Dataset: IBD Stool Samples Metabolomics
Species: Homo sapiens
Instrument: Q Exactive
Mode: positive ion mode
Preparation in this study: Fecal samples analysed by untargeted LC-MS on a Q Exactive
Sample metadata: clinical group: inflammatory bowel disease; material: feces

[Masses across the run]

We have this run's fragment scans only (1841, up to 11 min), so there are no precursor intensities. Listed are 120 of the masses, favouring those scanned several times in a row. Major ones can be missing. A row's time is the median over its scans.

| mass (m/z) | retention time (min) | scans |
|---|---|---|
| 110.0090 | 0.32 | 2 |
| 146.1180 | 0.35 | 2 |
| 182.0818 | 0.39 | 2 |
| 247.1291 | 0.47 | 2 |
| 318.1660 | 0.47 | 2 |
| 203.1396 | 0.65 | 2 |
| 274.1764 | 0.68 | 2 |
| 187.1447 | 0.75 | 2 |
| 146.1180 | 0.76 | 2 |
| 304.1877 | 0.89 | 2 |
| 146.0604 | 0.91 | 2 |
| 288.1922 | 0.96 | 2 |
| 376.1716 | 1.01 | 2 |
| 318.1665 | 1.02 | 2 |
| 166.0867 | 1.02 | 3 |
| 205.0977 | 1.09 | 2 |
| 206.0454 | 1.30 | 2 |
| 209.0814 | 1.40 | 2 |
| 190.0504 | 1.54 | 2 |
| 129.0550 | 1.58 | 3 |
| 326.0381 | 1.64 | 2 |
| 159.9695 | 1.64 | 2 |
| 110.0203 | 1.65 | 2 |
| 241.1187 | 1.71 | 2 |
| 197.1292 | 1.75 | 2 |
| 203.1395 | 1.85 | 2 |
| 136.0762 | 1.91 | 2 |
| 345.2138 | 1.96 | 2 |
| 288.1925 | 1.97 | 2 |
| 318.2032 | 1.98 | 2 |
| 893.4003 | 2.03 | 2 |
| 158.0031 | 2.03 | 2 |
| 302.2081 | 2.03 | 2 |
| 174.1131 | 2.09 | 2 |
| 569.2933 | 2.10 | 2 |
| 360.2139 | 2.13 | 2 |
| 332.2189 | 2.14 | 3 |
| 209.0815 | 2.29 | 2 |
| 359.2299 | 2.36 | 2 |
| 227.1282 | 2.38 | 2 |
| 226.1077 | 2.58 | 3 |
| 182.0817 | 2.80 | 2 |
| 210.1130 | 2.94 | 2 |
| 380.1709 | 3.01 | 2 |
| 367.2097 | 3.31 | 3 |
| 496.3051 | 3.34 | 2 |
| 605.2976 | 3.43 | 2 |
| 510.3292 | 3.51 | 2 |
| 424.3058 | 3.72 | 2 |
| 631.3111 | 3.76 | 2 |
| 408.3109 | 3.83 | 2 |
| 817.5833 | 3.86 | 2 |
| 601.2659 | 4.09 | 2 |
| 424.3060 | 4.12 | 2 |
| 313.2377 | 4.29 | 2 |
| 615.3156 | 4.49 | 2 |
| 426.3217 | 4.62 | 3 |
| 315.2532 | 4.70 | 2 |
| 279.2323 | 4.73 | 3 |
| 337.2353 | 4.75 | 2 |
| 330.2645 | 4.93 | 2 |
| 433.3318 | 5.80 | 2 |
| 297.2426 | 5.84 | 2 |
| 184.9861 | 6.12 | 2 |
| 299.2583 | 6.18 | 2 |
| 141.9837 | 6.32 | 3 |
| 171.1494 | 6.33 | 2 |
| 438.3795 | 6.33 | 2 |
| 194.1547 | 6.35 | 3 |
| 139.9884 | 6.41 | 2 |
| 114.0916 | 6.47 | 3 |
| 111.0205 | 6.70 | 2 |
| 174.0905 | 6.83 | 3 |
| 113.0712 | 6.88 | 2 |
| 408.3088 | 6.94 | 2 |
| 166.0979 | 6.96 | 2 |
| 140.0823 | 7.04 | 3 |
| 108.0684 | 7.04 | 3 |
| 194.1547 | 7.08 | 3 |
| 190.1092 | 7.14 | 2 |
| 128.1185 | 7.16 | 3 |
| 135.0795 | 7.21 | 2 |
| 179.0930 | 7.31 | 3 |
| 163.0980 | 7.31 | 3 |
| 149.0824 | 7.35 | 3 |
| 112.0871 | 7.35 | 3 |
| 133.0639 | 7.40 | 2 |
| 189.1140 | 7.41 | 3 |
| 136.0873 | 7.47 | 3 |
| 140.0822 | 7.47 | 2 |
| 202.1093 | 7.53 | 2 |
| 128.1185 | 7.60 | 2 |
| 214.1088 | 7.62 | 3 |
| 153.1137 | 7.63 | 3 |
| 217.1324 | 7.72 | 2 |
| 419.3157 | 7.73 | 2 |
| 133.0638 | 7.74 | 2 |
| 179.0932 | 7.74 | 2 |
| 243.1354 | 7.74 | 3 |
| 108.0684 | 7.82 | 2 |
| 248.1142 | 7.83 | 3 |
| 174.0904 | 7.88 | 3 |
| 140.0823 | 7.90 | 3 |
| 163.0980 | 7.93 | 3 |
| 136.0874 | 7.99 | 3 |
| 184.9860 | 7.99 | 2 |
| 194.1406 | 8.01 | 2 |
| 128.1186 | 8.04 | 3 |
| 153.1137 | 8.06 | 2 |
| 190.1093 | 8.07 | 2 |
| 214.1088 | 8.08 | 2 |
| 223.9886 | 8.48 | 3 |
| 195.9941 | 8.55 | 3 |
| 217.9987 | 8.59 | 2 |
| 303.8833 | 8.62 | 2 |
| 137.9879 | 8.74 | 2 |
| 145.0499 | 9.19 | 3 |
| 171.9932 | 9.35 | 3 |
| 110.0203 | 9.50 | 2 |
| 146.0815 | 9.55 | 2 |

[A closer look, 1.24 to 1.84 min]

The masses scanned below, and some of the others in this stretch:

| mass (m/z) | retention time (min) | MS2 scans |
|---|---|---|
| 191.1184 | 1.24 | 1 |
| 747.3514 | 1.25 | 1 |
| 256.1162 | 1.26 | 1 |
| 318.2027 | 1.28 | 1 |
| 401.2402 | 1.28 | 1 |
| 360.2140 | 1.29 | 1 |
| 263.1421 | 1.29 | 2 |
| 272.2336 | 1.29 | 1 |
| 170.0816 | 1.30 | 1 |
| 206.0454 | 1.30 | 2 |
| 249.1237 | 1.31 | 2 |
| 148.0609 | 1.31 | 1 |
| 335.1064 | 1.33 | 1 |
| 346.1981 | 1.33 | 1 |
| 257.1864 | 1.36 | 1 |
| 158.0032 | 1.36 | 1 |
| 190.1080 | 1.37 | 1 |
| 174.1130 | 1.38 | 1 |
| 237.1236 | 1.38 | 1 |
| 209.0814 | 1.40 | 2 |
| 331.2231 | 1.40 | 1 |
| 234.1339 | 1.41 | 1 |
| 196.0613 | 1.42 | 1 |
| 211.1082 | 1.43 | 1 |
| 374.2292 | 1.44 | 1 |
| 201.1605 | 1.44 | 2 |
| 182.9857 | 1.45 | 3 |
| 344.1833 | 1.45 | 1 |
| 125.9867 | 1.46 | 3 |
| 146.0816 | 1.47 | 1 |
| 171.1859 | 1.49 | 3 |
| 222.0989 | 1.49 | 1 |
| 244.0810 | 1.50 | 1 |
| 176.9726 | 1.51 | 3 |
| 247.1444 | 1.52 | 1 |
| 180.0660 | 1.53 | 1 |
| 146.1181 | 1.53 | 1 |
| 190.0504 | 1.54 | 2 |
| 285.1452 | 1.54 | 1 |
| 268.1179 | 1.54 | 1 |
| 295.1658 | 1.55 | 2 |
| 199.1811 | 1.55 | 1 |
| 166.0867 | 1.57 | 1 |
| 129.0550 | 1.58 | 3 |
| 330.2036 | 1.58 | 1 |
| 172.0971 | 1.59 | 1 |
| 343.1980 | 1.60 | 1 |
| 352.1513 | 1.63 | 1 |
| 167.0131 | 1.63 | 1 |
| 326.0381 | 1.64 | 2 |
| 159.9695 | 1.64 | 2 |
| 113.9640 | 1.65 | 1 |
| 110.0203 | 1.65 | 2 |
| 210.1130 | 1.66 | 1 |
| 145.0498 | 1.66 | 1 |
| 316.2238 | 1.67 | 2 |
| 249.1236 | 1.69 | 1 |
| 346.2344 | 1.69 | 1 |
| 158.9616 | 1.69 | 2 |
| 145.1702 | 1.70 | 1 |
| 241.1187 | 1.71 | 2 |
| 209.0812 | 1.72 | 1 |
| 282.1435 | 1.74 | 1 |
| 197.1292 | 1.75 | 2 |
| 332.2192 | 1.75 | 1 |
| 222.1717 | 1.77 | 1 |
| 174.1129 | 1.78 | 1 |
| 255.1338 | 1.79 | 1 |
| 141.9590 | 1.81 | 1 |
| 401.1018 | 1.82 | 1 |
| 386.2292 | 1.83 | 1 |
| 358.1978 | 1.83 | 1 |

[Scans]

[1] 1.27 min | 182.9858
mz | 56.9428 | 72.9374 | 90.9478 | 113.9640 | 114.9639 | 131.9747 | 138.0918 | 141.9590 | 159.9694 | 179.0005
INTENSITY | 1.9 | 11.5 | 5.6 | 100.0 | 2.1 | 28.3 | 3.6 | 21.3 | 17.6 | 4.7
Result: Likely inorganic or metal-containing ion.

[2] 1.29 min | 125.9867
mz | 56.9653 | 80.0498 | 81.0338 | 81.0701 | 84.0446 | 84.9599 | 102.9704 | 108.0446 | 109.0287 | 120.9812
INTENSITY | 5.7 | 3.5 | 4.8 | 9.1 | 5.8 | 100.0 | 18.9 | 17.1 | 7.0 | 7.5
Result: Likely calcium adduct ion: CaC3H4NO2+.

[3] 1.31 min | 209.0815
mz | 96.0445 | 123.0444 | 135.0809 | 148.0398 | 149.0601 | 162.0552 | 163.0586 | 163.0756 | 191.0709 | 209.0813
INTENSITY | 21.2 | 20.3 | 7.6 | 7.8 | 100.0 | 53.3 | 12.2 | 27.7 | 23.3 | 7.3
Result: The ion is C11H13O4+.
Peak assignments:
- 209.0813 C11H13O4+ (precursor)
- 191.0709 C11H11O3+ loss of H2O
- 163.0756 C10H11O2+ loss of CH2O2
- 149.0601 C9H9O2+ loss of C2H4O2
- 135.0809 C9H11O+ loss of C2H2O3
- 123.0444 C7H7O2+ loss of C4H6O2
Chance of each structure for C11H12O4 [M+H]+:
- 0.24 5-(3,4-Dihydroxybenzyl)-4,5-dihydrofuran-2(3H)-one, O=C1CCC(Cc2ccc(O)c(O)c2)O1
- 0.08 5-(3',5'-dihydroxyphenyl)-gamma-valerolactone, O=C1CCC(Cc2cc(O)cc(O)c2)O1
- 0.68 other

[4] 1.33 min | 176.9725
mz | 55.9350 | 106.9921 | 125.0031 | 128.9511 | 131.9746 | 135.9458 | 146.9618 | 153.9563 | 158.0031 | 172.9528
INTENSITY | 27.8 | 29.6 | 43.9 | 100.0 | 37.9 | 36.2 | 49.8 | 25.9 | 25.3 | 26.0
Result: Likely inorganic or metal-containing ion.

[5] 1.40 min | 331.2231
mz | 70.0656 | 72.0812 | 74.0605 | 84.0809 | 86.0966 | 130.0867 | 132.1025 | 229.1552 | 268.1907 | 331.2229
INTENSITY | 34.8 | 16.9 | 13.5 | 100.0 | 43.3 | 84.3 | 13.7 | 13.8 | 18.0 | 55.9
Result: Ion C16H31N2O5+, likely [M+H]+ of C16H30N2O5; structure open.
Peak assignments:
- 331.2229 C16H31N2O5+ (precursor)
- 268.1907 C15H26NO3+ loss of CH5NO2
- 229.1552 C11H21N2O3+
- 132.1025 C6H14NO2+
- 130.0867 C6H12NO2+
- 86.0966 C5H12N+
- 84.0809 C5H10N+
- 74.0605 C3H8NO+
- 72.0812 C4H10N+
- 70.0656 C4H8N+

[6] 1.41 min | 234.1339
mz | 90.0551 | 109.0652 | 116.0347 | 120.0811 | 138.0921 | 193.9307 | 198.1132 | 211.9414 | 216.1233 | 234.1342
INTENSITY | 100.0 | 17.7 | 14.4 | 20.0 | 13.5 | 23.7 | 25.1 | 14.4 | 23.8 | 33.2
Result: Ion C10H20NO5+, likely [M+H]+ of C10H19NO5; structure open.
Peak assignments:
- 234.1342 C10H20NO5+ (precursor)
- 216.1233 C10H18NO4+ loss of H2O
- 198.1132 C10H16NO3+ loss of 2 H2O
- 138.0921 C8H12NO+
- 120.0811 C8H10N+
- 116.0347 C4H6NO3+
- 109.0652 C7H9O+
- 90.0551 C3H8NO2+
Chance of each structure for C10H19NO5 [M+H]+:
- 0.28 CC(O)C(C)(C)C(O)C(=O)NCCC(=O)O
- 0.72 other

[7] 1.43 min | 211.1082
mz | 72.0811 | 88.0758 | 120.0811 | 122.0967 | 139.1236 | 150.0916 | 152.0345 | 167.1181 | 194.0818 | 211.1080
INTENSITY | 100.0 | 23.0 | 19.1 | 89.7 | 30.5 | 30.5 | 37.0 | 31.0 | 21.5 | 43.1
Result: Ion C10H15N2O3+, likely [M+H]+ of C10H14N2O3; structure open.
Peak assignments:
- 211.1080 C10H15N2O3+ (precursor)
- 194.0818 C10H12NO3+ loss of NH3
- 167.1181 C9H15N2O+ loss of CO2
- 152.0345 C7H6NO3+ loss of C3H9N
- 150.0916 C9H12NO+ loss of CH3NO2
- 139.1236 C8H15N2+ loss of C2O3
- 122.0967 C8H12N+ loss of C2H3NO3
- 120.0811 C8H10N+ loss of C2H5NO3
- 88.0758 C4H10NO+
- 72.0811 C4H10N+
Chance of each structure for C10H14N2O3 [M+H]+:
- 0.12 NCCCCn1c(C=O)ccc1C(=O)O (in silico)
- 0.88 other

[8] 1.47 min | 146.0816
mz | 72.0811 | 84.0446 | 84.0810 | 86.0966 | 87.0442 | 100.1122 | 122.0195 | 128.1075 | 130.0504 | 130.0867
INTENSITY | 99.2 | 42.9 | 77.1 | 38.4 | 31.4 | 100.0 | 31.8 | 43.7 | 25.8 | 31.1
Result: Ion C6H12NO3+, likely [M+H]+ of C6H11NO3; structure open.
Peak assignments:
- 130.0504 C5H8NO3+ loss of CH4
- 87.0442 C4H7O2+ loss of C2H5NO
- 84.0810 C5H10N+ loss of CH2O3
- 84.0446 C4H6NO+ loss of C2H6O2
- 72.0811 C4H10N+ loss of C2H2O3

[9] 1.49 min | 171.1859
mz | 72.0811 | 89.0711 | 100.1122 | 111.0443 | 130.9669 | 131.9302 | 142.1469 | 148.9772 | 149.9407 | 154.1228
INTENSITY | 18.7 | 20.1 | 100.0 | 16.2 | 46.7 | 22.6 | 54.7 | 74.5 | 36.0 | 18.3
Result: The ion is C10H23N2+. This scan alone may not settle the call. Much of the strong signal is not assigned to this ion.

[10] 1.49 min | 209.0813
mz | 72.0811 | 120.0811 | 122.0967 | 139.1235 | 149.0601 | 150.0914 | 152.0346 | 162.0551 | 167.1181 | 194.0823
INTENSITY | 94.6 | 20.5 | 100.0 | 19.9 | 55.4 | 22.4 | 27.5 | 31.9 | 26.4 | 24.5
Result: Losses from the precursor: C2H4O2 to 149.0601. By mass alone: 72.0811 C4H10N+.

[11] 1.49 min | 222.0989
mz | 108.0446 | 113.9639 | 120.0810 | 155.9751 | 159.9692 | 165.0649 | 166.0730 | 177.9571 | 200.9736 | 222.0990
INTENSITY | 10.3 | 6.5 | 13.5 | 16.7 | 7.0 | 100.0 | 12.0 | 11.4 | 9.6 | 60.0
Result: [M+H]+ of C9H11N5O2; a weak lead is Isosepiapterin, CCC(=O)C1=Nc2c([nH]c(N)nc2=O)NC1 or something close to it.
Peak assignments:
- 222.0990 C9H12N5O2+ (precursor)
- 166.0730 C6H8N5O+ loss of C3H4O
- 165.0649 C6H7N5O+•
- 108.0446 C6H6NO+
Chance of each structure:
- 0.37 Isosepiapterin, CCC(=O)C1=Nc2c([nH]c(N)nc2=O)NC1 as [M+H]+
- 0.05 Dihydrobiopterin, CC(O)C(O)C1=Nc2c([nH]c(N)nc2=O)NC1 as [M+H-H2O]+
- 0.58 other

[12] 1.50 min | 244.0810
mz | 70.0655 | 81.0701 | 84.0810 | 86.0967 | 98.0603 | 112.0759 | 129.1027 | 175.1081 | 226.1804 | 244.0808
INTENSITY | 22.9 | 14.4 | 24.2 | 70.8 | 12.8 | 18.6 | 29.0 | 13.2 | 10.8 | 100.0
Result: Comes out with scan 11, and together they fit one molecule, C9H11N5O2, as [M+H]+ there and [M+Na]+ here. So this ion is probably C9H11N5NaO2+.

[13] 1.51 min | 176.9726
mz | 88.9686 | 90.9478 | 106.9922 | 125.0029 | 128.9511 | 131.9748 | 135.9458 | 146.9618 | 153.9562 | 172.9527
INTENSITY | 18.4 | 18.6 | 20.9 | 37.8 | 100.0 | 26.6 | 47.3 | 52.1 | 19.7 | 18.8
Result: Likely inorganic or metal-containing ion.

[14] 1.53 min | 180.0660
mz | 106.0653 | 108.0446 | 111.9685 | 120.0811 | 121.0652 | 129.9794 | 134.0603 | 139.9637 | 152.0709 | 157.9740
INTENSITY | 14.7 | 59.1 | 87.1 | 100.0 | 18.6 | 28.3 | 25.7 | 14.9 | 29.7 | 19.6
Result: The ion is C9H10NO3+.
Peak assignments:
- 152.0709 C8H10NO2+ loss of CO
- 134.0603 C8H8NO+ loss of CH2O2
- 121.0652 C8H9O+ loss of CHNO2
- 108.0446 C6H6NO+ loss of C3H4O2
- 106.0653 C7H8N+ loss of C2H2O3
Chance of each structure:
- 0.09 2-[2-formyl-5-(hydroxymethyl)pyrrol-1-yl]propanoic acid, CC(C(=O)O)n1c(C=O)ccc1CO as [M+H-H2O]+ (in silico)
- 0.08 CC1C(=O)OCc2ccc(C=O)n21 as [M+H]+
- 0.83 other

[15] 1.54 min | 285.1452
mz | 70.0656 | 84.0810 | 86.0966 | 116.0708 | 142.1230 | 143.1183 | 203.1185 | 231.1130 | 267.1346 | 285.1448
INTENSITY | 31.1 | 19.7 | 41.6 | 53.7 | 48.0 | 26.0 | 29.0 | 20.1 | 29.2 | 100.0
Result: Ion formula probably C13H21N2O5+.
Peak assignments:
- 285.1448 C13H21N2O5+ (precursor)
- 267.1346 C13H19N2O4+ loss of H2O
- 231.1130 C13H15N2O2+ loss of 3 H2O
- 203.1185 C12H15N2O+
- 143.1183 C7H15N2O+
- 142.1230 C8H16NO+
- 116.0708 C5H10NO2+
- 86.0966 C5H12N+
- 84.0810 C5H10N+
- 70.0656 C4H8N+

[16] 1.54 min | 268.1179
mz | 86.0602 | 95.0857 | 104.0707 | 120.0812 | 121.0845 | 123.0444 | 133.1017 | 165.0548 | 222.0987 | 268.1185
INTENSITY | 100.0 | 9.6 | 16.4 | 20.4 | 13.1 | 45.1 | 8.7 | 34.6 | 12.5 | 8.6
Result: Ion C13H18NO5+, likely [M+H]+ of C13H17NO5; structure open. Class: Carboxylic acids and derivatives.
Peak assignments:
- 268.1185 C13H18NO5+ (precursor)
- 165.0548 C9H9O3+
- 133.1017 C10H13+
- 123.0444 C7H7O2+
- 120.0812 C8H10N+
- 104.0707 C4H10NO2+
- 95.0857 C7H11+
- 86.0602 C4H8NO+
Chance of each structure for C13H17NO5 [M+H]+:
- 0.22 O=C(O)CCCNC(=O)CCc1ccc(O)c(O)c1 (in silico)
- 0.78 other

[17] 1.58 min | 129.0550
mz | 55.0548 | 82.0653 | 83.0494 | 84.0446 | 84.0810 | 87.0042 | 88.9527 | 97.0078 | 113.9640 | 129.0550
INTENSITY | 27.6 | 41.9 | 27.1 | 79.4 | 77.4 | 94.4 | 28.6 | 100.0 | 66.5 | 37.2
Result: Losses from the precursor: CH2O2 to 83.0494, C2H2O3 to 55.0548. By mass alone: 84.0446 C4H6NO+, 83.0494 C5H7O+, 55.0548 C4H7+.

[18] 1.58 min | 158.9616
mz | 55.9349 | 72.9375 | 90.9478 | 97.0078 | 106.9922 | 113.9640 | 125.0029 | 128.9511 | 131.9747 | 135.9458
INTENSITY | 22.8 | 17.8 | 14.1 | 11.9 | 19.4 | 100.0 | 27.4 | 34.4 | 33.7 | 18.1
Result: Likely salt cluster ion.

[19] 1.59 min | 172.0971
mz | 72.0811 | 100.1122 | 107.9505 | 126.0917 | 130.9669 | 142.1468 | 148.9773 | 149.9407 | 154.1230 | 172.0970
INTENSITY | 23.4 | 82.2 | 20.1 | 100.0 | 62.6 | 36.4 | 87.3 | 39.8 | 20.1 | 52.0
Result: The ion is C8H14NO3+.

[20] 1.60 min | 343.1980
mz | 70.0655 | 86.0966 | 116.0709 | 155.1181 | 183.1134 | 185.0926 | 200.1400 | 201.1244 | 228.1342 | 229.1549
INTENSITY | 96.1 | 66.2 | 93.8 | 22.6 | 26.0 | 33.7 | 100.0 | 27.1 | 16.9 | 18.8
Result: Ion C15H27N4O5+, likely [M+H]+ of C15H26N4O5; structure open.
Peak assignments:
- 229.1549 C11H21N2O3+
- 228.1342 C10H18N3O3+
- 201.1244 C9H17N2O3+
- 200.1400 C9H18N3O2+
- 185.0926 C8H13N2O3+
- 183.1134 C9H15N2O2+
- 155.1181 C8H15N2O+
- 116.0709 C5H10NO2+
- 86.0966 C5H12N+
- 70.0655 C4H8N+
Chance of each structure for C15H26N4O5 [M+H]+:
- 0.11 Asn-Ile-Pro, CCC(C)C(NC(=O)C(N)CC(N)=O)C(=O)N1CCCC1C(=O)O
- 0.06 Asn-Leu-Pro, CC(C)CC(NC(=O)C(N)CC(N)=O)C(=O)N1CCCC1C(=O)O
- 0.83 other

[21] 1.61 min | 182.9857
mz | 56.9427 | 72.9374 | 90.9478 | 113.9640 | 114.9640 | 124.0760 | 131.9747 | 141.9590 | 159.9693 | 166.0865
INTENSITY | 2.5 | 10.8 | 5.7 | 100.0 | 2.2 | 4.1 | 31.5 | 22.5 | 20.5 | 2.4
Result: Likely inorganic or metal-containing ion.

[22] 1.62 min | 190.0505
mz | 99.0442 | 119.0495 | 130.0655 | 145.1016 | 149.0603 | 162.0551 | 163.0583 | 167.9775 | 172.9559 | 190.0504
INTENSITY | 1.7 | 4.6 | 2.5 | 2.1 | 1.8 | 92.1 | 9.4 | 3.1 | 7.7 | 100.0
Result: [M+H]+ of C10H7NO3; a weak lead is Kynurenic acid, O=C(O)c1cc(=O)c2ccccc2[nH]1 or something close to it. Class: Quinolines and derivatives.
Peak assignments:
- 190.0504 C10H8NO3+ (precursor)
- 162.0551 C9H8NO2+ loss of CO
- 119.0495 C8H7O+ loss of C2HNO2
Chance of each structure for C10H7NO3 [M+H]+:
- 0.42 Kynurenic acid, O=C(O)c1cc(=O)c2ccccc2[nH]1
- 0.05 8-hydroxy-2-quinolinecarboxylic acid, O=C(O)c1ccc2cccc(O)c2n1
- 0.53 other

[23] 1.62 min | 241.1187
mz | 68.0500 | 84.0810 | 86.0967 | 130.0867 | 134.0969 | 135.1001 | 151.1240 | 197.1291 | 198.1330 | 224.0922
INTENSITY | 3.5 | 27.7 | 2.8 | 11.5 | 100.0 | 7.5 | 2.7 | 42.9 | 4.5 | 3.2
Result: Ion C11H17N2O4+, likely [M+H]+ of C11H16N2O4; structure open. Class: Carboxylic acids and derivatives.
Peak assignments:
- 197.1291 C10H17N2O2+ loss of CO2
- 134.0969 C9H12N+
- 130.0867 C6H12NO2+
- 84.0810 C5H10N+
Chance of each structure for C11H16N2O4 [M+H]+:
- 0.12 NC(CCCCn1cccc1C(=O)O)C(=O)O (in silico)
- 0.88 other

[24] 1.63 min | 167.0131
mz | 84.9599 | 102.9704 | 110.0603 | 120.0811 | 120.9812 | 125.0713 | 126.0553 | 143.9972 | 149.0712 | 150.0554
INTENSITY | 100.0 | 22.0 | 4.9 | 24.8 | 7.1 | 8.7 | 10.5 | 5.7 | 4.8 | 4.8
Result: Likely calcium adduct ion: CaC5H7N2O2+.

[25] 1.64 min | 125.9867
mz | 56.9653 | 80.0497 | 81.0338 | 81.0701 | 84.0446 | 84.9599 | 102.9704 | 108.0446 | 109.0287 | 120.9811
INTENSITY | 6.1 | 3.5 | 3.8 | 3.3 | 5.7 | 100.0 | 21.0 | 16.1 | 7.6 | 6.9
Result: Likely calcium adduct ion: CaC3H4NO2+.

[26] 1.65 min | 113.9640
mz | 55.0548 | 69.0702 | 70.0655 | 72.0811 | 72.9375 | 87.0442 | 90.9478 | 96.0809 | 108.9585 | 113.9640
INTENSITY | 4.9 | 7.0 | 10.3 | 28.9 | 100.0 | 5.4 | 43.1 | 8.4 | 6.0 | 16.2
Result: Likely iron adduct ion: FeC2H4NO+.

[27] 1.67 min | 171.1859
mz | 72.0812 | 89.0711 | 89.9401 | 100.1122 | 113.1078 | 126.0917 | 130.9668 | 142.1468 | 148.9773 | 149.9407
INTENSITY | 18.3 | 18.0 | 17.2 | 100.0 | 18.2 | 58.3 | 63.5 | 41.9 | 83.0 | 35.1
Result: The ion is C10H23N2+. This scan alone may not settle the call. Much of the strong signal is not assigned to this ion.

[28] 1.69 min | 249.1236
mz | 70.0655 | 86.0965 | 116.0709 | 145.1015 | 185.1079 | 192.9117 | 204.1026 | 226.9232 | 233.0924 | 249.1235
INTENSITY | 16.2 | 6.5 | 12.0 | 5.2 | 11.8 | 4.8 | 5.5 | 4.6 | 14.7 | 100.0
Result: Ion C13H17N2O3+, likely [M+H]+ of C13H16N2O3; structure open.
Peak assignments:
- 249.1235 C13H17N2O3+ (precursor)
- 233.0924 C12H13N2O3+ loss of CH4
- 204.1026 C12H14NO2+ loss of CH3NO
- 185.1079 C12H13N2+ loss of CH2O2 + H2O
- 145.1015 C11H13+
- 116.0709 C5H10NO2+
- 86.0965 C5H12N+
- 70.0655 C4H8N+

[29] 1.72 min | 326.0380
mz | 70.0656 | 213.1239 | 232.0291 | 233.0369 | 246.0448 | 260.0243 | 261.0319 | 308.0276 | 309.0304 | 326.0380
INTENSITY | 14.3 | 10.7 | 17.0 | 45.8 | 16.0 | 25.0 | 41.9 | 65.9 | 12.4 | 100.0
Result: [M+H]+ of C11H11N5O3S2, probably Urothion, CSc1c(C(O)CO)sc2nc3nc(N)[nH]c(=O)c3nc12. Class: Pteridines and derivatives.
Peak assignments:
- 326.0380 C11H12N5O3S2+ (precursor)
- 308.0276 C11H10N5O2S2+ loss of H2O
- 261.0319 C10H7N5O2S+•
- 260.0243 C10H6N5O2S+
- 246.0448 C10H8N5OS+ loss of CH4O2S
- 233.0369 C9H7N5OS+•
- 232.0291 C9H6N5OS+ loss of C2H6O2S
- 70.0656 C4H8N+
Chance of each structure for C11H11N5O3S2 [M+H]+:
- 0.75 Urothion, CSc1c(C(O)CO)sc2nc3nc(N)[nH]c(=O)c3nc12
- 0.25 other

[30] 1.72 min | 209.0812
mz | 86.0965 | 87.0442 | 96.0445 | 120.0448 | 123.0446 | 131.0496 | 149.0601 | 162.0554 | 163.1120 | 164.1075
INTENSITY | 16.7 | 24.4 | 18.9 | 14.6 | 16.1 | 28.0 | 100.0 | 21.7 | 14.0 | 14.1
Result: Losses from the precursor: C2H4O2 to 149.0601. By mass alone: 123.0446 C7H7O2+, 87.0442 C4H7O2+.

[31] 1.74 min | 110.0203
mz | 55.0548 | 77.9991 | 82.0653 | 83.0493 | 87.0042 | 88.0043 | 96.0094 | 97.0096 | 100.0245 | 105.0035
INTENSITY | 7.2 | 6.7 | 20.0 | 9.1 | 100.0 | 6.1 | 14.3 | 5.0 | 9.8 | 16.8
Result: Likely inorganic or metal-containing ion.

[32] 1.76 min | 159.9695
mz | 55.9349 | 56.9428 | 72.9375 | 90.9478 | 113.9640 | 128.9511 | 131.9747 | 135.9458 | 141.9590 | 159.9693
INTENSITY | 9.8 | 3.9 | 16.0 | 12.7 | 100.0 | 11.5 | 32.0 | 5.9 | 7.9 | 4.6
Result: Likely inorganic or metal-containing ion.

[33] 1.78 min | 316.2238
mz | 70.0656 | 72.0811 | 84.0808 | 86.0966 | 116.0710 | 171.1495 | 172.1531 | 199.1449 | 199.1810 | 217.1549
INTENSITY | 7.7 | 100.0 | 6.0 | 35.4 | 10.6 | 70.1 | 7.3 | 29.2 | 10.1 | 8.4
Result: Likely CC(C)C(N)C(=O)NC(C(=O)NC(C(=O)O)C(C)C)C(C)C or a close isomer (C15H29N3O4, [M+H]+). Class: Polypeptides.
Peak assignments:
- 217.1549 C10H21N2O3+ loss of C5H9NO
- 199.1810 C11H23N2O+
- 199.1449 C10H19N2O2+
- 171.1495 C9H19N2O+
- 116.0710 C5H10NO2+
- 86.0966 C5H12N+
- 84.0808 C5H10N+
- 72.0811 C4H10N+
- 70.0656 C4H8N+

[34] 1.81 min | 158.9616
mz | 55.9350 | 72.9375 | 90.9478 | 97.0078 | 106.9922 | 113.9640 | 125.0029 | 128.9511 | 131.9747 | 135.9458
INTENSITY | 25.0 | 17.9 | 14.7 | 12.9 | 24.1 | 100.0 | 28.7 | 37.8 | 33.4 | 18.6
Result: Likely salt cluster ion.

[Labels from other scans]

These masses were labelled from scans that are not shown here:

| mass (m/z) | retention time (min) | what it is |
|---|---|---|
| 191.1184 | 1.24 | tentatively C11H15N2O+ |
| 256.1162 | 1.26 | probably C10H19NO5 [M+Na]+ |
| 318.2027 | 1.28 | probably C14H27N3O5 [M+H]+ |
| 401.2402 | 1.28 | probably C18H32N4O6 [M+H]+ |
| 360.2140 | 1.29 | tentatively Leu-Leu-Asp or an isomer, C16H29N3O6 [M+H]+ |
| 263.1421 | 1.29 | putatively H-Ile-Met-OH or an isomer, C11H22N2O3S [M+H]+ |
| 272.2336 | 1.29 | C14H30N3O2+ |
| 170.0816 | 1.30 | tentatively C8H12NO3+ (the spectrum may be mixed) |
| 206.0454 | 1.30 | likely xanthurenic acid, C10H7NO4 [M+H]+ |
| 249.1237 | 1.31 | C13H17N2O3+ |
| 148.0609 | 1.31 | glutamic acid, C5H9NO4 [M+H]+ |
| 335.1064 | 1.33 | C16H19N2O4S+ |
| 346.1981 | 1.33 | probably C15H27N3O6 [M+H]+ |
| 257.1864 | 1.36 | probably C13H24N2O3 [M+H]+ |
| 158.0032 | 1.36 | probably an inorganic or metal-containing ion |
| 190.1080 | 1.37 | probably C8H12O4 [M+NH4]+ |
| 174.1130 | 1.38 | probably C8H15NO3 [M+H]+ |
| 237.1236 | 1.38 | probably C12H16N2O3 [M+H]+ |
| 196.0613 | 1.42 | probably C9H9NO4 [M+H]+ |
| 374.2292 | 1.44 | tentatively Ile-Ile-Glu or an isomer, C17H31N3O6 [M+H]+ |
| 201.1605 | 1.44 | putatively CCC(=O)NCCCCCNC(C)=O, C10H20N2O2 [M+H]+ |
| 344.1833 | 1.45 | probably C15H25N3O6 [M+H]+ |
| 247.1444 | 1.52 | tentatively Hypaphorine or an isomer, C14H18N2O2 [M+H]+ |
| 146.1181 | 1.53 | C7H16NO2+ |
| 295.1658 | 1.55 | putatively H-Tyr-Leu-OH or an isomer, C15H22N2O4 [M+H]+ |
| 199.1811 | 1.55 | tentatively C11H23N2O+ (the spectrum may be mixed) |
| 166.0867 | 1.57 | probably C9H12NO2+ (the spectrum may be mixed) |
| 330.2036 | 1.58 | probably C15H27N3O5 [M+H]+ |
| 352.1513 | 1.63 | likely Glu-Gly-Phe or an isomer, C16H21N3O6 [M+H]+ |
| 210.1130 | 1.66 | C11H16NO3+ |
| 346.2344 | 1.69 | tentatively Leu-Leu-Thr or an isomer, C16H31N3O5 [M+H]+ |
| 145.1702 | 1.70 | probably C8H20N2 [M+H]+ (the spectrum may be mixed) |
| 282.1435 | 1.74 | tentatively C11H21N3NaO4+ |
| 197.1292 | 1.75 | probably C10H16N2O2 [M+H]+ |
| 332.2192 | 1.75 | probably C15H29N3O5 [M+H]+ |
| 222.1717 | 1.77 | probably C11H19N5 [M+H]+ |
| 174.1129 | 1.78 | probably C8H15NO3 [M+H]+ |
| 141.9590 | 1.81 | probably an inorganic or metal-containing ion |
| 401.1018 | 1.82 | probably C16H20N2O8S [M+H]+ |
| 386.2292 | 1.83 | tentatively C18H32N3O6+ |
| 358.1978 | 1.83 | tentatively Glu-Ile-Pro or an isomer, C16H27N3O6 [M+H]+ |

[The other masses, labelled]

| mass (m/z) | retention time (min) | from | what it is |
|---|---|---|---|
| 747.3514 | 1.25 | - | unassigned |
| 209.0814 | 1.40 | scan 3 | C11H13O4+ |
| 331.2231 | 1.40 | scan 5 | probably C16H30N2O5 [M+H]+ |
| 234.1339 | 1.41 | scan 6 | probably C10H19NO5 [M+H]+ |
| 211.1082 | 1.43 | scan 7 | probably C10H14N2O3 [M+H]+ |
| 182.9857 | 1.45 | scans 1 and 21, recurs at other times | probably an inorganic or metal-containing ion (perhaps background, or a peak's tail) |
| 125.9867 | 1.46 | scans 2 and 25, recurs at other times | probably a calcium adduct ion (perhaps background, or a peak's tail) |
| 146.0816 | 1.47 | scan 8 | probably C6H11NO3 [M+H]+ |
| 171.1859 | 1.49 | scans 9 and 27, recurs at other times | probably C10H23N2+ (the spectrum may be mixed) (perhaps background, or a peak's tail) |
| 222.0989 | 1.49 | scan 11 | tentatively Isosepiapterin or an isomer, C9H11N5O2 [M+H]+ |
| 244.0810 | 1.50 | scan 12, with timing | probably [M+Na]+ of the molecule that gives 222.0989 (tentatively Isosepiapterin or an isomer) |
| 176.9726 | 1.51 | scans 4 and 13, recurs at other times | probably an inorganic or metal-containing ion (perhaps background, or a peak's tail) |
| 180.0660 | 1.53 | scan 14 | C9H10NO3+ |
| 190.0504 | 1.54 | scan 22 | tentatively Kynurenic acid or an isomer, C10H7NO3 [M+H]+ |
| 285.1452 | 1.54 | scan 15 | tentatively C13H21N2O5+ |
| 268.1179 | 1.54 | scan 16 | probably C13H17NO5 [M+H]+ |
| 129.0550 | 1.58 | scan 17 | unassigned |
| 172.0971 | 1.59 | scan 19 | probably C8H14NO3+ |
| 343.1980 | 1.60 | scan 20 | probably C15H26N4O5 [M+H]+ |
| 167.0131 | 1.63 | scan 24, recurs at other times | probably a calcium adduct ion (perhaps background, or a peak's tail) |
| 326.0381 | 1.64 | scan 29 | likely Urothion, C11H11N5O3S2 [M+H]+ |
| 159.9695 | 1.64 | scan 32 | probably an inorganic or metal-containing ion |
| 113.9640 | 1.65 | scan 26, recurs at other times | probably an iron adduct ion (perhaps background, or a peak's tail) |
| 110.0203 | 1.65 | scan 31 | probably an inorganic or metal-containing ion |
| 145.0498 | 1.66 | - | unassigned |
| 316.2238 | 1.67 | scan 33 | likely CC(C)C(N)C(=O)NC(C(=O)NC(C(=O)O)C(C)C)C(C)C or an isomer, C15H29N3O4 [M+H]+ |
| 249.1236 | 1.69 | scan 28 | probably C13H16N2O3 [M+H]+ |
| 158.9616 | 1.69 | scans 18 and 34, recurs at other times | probably a salt cluster ion (perhaps background, or a peak's tail) |
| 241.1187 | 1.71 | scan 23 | probably C11H16N2O4 [M+H]+ |
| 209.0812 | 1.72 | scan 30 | unassigned |
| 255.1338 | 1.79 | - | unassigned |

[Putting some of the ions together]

- At 1.49 min, 2 masses probably come from one molecule, tentatively Isosepiapterin or an isomer (C9H11N5O2): 222.0989 [M+H]+ and 244.0810 [M+Na]+.